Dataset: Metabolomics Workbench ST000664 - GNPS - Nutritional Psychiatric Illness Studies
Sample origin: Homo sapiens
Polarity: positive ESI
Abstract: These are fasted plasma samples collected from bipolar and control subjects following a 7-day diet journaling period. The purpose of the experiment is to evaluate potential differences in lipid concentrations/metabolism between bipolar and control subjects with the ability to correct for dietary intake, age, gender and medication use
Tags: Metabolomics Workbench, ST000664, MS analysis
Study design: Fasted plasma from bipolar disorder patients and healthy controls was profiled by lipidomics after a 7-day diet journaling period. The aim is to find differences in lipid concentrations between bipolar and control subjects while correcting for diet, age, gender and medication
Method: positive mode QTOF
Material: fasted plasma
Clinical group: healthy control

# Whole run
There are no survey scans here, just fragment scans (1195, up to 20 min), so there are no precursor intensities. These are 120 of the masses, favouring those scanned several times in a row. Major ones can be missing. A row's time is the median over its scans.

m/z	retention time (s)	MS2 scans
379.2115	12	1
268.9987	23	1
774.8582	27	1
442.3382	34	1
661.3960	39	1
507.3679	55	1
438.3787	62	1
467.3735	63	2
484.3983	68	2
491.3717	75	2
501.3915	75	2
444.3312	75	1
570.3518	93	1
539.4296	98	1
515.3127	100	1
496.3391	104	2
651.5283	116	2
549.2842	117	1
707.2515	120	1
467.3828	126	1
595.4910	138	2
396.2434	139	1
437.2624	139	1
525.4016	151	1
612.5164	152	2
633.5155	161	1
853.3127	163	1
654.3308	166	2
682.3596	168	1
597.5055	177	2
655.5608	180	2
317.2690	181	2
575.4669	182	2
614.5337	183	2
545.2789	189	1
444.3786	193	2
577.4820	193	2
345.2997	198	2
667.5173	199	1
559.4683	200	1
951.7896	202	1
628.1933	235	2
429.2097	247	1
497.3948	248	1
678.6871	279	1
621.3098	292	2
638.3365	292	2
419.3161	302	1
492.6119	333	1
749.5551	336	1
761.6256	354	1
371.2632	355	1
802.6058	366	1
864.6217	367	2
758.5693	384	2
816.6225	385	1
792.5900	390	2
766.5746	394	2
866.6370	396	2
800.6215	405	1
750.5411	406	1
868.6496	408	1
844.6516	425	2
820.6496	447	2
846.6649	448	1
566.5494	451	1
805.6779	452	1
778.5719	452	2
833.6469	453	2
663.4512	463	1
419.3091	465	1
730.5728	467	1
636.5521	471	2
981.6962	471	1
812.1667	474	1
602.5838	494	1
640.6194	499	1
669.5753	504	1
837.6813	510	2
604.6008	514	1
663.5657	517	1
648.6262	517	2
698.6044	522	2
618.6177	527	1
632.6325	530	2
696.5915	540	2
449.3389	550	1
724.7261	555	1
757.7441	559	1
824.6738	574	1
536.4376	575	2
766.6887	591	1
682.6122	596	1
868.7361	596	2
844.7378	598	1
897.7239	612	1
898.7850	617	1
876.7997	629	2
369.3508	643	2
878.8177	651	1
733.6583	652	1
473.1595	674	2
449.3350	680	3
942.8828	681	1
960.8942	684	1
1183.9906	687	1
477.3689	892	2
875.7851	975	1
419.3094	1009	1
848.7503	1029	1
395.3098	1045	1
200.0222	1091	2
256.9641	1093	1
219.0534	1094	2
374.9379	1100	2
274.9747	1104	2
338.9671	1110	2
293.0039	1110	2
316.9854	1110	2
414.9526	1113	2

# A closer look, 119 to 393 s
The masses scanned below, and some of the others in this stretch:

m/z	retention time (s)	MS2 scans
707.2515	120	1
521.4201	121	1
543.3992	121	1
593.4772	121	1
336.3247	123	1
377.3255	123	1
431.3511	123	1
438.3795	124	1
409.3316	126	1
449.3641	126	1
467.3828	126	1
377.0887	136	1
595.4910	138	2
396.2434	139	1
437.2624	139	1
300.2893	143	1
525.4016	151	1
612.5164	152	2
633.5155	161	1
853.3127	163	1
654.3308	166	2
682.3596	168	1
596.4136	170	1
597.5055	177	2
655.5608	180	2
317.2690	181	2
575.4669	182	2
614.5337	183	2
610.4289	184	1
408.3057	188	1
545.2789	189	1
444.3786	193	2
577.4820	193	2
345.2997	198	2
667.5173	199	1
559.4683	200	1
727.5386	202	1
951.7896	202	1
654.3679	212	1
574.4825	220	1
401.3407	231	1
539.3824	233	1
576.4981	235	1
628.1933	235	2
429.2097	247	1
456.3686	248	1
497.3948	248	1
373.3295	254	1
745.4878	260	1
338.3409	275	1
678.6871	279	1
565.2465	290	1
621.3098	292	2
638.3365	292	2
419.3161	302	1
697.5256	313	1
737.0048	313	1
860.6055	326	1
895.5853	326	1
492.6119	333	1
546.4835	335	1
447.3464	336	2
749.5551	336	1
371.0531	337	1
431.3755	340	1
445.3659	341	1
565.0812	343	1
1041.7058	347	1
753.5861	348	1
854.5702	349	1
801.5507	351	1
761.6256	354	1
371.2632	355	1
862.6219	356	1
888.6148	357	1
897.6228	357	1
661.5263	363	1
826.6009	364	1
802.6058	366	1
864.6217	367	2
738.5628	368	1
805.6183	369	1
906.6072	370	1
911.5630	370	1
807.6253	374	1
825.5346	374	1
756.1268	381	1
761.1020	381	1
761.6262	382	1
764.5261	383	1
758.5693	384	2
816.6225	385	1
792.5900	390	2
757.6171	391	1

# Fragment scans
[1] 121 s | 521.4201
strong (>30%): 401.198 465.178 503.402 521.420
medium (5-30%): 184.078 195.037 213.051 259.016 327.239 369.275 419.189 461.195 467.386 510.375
Ion formula probably C32H57O5+. A better scan would help confirm this.

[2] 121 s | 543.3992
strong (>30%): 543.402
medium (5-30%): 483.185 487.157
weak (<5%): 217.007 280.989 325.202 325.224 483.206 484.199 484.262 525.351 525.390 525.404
Ion formula probably C32H56NaO5+. This ion alone may not settle the call.

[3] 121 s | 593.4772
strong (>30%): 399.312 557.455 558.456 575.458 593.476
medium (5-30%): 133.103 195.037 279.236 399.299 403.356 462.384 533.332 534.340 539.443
Neutral losses: 2 H2O to 557.455. Ion formula probably C36H65O6+.

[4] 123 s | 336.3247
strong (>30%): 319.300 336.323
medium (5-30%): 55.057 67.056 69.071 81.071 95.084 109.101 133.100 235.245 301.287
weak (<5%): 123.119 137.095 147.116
Neutral losses: NH3 to 319.300, H2O + NH3 to 301.287. By mass alone: 109.101 C8H13+, 81.071 C6H9+. Tentative formulas, best first: C22H42NO+ 0.89. Top candidate: [M+H]+ of C22H41NO.

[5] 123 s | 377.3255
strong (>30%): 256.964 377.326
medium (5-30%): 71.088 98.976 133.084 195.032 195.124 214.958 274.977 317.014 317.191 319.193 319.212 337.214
The ion is C21H45O5+. This ion alone may not settle the call. Much of the strong signal is not assigned to this ion.

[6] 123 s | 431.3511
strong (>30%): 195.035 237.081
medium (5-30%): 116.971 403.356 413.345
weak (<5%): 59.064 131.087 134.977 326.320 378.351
Ion formula probably C28H47O3+. This ion alone may not settle the call.

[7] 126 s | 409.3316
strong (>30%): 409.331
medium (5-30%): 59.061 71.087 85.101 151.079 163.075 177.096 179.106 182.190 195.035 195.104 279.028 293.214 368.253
Ion formula probably C25H45O4+. A better scan would help confirm this.

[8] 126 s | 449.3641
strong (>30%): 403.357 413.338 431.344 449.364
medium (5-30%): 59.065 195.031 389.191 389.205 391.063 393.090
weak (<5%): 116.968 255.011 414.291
Ion formula probably C28H49O4+. A better scan would help confirm this.

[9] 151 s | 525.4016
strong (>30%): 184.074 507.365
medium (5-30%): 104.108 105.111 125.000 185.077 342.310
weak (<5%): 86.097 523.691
By mass alone: 104.108 C5H14NO+. Tentative formulas, best first: C26H58N2O6P+ 0.15.

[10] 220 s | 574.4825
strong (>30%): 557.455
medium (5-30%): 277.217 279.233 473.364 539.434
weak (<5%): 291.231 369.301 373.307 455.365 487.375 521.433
Ion formula probably C36H64NO4+. Estimated probability 0.70.
Chance of each structure for C36H60O4 [M+NH4]+: CCC=CCC=CCC=CCCCCCCCC(=O)OC(CCCCCCC=CCC=CCCCCC)C(=O)O, p=0.06; something else, p=0.94

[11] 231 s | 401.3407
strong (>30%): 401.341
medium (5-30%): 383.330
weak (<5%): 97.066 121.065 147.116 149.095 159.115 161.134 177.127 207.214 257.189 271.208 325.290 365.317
The ion is C27H45O2+. Estimated probability 1.00.

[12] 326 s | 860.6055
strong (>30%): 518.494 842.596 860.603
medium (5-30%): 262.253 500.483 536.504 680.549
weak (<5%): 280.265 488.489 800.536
Neutral losses: H2O to 842.596, C12H20O10 to 536.504. Tentatively the lipid Hex2Cer 34:2;O2 (C46H85NO13, [M+H]+). Estimated probability 0.82.

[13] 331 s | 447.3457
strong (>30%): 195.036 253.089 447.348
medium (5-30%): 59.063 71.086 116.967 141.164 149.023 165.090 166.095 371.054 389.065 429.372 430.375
Likely formula C28H46O4 ([M+H]+, ion C28H47O4+). Much of the strong signal is not assigned to this ion.

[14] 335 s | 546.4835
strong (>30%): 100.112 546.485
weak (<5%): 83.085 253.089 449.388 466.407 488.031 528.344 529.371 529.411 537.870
By mass alone: 100.112 C6H14N+, 83.085 C6H11+. Tentative formulas, best first: C35H64NO3+ 0.26.

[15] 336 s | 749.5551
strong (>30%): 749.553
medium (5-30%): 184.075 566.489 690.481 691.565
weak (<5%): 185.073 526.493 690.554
Neutral losses: C3H9N to 690.481. The ion is C41H79N2NaO6P+. Estimated probability 0.99. Likely class: Sphingolipids.

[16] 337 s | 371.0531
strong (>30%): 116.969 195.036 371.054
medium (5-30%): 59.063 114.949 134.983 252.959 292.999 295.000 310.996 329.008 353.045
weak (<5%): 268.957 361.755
Reads as metal adduct ion. Estimated probability 0.78.

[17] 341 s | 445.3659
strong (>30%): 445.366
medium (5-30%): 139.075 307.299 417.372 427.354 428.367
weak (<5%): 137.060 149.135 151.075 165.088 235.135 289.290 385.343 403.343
Neutral losses: CO to 417.372. Ion formula probably C29H49O3+. Estimated probability 0.75.
Chance of each structure for C29H48O3 [M+H]+: Cc1c(C)c2c(c(C)c1O)CC(=O)C(C)(CCCC(C)CCCC(C)CCCC(C)C)O2, p=0.07; Cc1c(C)c2c(c(C=O)c1O)CCC(C)(CCCC(C)CCCC(C)CCCC(C)C)O2, p=0.06; Cc1c(C)c2c(c(C)c1O)C(=O)CC(C)(CCCC(C)CCCC(C)CCCC(C)C)O2, p=0.04; something else, p=0.83

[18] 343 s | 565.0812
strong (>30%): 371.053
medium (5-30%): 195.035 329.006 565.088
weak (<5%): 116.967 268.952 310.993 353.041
Tentative formulas, best first: C27H22N2O8PS+ 0.13.

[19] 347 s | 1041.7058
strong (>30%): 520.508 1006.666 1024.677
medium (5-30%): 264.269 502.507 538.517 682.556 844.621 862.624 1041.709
Neutral losses: NH3 to 1024.677. Likely formula C52H97NO18 ([M+NH4]+, ion C52H101N2O18+). Estimated probability 0.98.

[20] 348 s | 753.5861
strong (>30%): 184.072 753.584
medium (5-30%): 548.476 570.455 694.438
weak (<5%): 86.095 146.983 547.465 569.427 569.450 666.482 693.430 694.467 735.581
Ion formula probably C43H82N2O6P+.

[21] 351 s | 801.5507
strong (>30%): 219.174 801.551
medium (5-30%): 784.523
Neutral losses: NH3 to 784.523. [M+NH4]+ of C48H69N3O6; best candidate, uncertain: Irganox 3114, CC(C)(C)c1cc(Cn2c(=O)n(Cc3cc(C(C)(C)C)c(O)c(C(C)(C)C)c3)c(=O)n(Cc3cc(C(C)(C)C)c(O)c(C(C)(C)C)c3)c2=O)cc(C(C)(C)C)c1O. Estimated probability 0.65.
Chance of each structure for C48H69N3O6 [M+NH4]+: Irganox 3114, CC(C)(C)c1cc(Cn2c(=O)n(Cc3cc(C(C)(C)C)c(O)c(C(C)(C)C)c3)c(=O)n(Cc3cc(C(C)(C)C)c(O)c(C(C)(C)C)c3)c2=O)cc(C(C)(C)C)c1O, p=0.65; something else, p=0.35

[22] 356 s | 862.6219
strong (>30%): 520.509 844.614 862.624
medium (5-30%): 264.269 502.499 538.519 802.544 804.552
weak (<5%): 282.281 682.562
Neutral losses: H2O to 844.614, C12H20O10 to 538.519. Tentatively the lipid Hex2Cer 34:1;O2 (C46H87NO13, [M+H]+). Estimated probability 0.67.

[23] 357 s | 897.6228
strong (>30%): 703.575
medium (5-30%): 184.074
Ion formula probably C45H90N2O13P+. This ion alone may not settle the call. Estimated probability 0.61.

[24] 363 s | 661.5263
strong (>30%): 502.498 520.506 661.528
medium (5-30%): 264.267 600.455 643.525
Neutral losses: C2H8NO4P to 520.506. Probably PE-Cer 34:1;O2, C36H73N2O6P, as [M+H]+. Estimated probability 0.73.

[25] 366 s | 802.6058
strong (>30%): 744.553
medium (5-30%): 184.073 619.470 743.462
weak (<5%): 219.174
Ion formula probably C43H85N3O8P+. This ion alone may not settle the call. Estimated probability 0.73.

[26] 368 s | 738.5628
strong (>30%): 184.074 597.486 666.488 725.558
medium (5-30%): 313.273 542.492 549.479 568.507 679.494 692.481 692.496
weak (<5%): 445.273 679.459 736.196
Tentative formulas, best first: C46H76NO6+ 0.14.

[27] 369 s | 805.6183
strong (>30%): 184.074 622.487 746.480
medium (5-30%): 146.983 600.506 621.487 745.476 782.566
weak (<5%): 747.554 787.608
Ion formula probably C45H87N2NaO6P+. This ion alone may not settle the call.

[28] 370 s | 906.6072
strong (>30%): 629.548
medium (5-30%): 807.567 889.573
Tentatively the lipid PI 38:3 (C47H85O13P, [M+NH4]+). Estimated probability 0.50.

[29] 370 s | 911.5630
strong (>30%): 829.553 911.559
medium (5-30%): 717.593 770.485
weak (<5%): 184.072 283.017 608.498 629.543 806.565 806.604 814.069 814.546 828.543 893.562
Comes out with scan 28, and the two masses fit one molecule, C47H85O13P, as [M+NH4]+ there and [M+Na]+ here. [M+Na]+ of PI 38:3, C47H85O13P. This ion alone may not settle the call. Estimated probability 0.93.

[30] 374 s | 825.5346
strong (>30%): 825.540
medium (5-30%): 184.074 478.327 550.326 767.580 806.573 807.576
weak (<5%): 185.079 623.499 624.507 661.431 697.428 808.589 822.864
Ion formula probably C44H78N2O10P+. A better scan would help confirm this.

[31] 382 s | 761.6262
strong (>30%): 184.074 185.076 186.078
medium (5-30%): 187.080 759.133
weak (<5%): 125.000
Probably PC O-35:1, C43H86NO7P, as [M+H]+. The selected precursor is its M+1 isotope peak. Estimated probability 0.82.

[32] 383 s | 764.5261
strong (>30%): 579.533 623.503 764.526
Ion formula probably C43H75NO8P+. A better scan would help confirm this. Estimated probability 0.73.

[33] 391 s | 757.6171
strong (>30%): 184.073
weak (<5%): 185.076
Likely formula C43H85N2O6P ([M+H]+, ion C43H86N2O6P+). Estimated probability 0.99. Likely class: Sphingolipids.

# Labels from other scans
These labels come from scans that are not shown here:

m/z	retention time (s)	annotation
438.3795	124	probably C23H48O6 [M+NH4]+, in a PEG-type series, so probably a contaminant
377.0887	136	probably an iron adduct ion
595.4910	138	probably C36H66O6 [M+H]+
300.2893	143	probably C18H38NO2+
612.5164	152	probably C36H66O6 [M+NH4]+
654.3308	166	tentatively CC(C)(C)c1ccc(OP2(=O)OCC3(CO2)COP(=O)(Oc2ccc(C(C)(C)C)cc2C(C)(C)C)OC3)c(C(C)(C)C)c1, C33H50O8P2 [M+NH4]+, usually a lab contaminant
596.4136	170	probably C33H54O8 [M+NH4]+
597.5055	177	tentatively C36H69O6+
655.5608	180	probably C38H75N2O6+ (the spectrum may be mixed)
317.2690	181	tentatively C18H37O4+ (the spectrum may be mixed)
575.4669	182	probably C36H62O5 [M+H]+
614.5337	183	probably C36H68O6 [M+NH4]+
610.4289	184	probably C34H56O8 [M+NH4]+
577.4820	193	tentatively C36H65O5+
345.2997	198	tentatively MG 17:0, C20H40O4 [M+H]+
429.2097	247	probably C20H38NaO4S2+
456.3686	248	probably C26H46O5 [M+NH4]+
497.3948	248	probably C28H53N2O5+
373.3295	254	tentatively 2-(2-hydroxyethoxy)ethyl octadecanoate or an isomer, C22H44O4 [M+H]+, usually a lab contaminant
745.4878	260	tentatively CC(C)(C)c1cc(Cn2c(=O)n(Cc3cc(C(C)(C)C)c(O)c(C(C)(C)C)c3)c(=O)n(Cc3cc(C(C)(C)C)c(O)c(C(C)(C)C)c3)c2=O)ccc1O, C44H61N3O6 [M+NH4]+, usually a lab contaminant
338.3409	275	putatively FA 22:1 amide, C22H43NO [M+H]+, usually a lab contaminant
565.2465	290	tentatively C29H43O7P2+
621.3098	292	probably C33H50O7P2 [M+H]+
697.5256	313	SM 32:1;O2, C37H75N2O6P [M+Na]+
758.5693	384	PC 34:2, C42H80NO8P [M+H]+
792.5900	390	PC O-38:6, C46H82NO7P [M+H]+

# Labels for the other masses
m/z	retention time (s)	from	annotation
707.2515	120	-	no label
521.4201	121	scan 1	tentatively C32H57O5+
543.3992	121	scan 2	tentatively C32H56NaO5+
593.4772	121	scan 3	tentatively C36H65O6+
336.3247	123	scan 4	no label
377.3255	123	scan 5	probably C21H45O5+ (the spectrum may be mixed)
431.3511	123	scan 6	tentatively C28H47O3+
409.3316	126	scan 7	tentatively C25H45O4+
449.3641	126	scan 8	tentatively C28H49O4+
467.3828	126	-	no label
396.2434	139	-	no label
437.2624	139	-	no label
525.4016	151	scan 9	no label
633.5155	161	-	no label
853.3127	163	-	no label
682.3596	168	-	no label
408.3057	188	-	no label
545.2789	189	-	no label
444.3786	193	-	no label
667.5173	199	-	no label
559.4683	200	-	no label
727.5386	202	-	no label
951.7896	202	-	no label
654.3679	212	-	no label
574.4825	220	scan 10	tentatively C36H64NO4+
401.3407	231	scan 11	C27H45O2+
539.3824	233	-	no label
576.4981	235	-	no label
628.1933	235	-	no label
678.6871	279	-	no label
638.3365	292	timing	probably [M+NH4]+ of the molecule that gives 621.3098 (C33H50O7P2)
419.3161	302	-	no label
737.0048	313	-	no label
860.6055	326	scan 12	tentatively Hex2Cer 34:2;O2, C46H85NO13 [M+H]+
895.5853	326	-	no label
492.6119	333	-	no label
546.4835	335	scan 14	no label
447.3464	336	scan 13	probably C28H46O4 [M+H]+ (the spectrum may be mixed)
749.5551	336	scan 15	C41H79N2NaO6P+
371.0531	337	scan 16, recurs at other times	probably a metal adduct ion (perhaps background, or a peak's tail)
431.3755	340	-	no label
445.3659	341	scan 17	tentatively C29H49O3+
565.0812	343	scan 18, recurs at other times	no label (perhaps background, or a peak's tail)
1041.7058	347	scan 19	probably C52H97NO18 [M+NH4]+
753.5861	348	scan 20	tentatively C43H82N2O6P+
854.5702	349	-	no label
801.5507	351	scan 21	tentatively Irganox 3114, C48H69N3O6 [M+NH4]+, usually a lab contaminant
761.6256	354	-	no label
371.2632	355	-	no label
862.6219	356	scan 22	tentatively Hex2Cer 34:1;O2, C46H87NO13 [M+H]+
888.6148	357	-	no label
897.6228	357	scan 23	tentatively C45H90N2O13P+
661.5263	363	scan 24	likely PE-Cer 34:1;O2, C36H73N2O6P [M+H]+
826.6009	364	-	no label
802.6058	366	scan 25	tentatively C43H85N3O8P+
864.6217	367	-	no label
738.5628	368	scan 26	no label
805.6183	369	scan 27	tentatively C45H87N2NaO6P+
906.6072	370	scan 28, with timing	probably [M+NH4]+ of the molecule that gives 911.5630 (likely PI 38:3)
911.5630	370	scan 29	likely PI 38:3, C47H85O13P [M+Na]+
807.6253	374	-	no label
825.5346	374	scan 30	tentatively C44H78N2O10P+
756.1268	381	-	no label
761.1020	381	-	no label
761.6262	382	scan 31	perhaps an isotope peak of C43H87NO7P+
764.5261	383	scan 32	tentatively C43H75NO8P+
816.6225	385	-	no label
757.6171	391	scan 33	probably C43H85N2O6P [M+H]+

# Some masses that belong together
- At 292 s, 2 masses probably come from one molecule, C33H50O7P2: 621.3098 [M+H]+ and 638.3365 [M+NH4]+.
- At 370 s, 2 masses probably come from one molecule, likely PI 38:3 (C47H85O13P): 911.5630 [M+Na]+ and 906.6072 [M+NH4]+.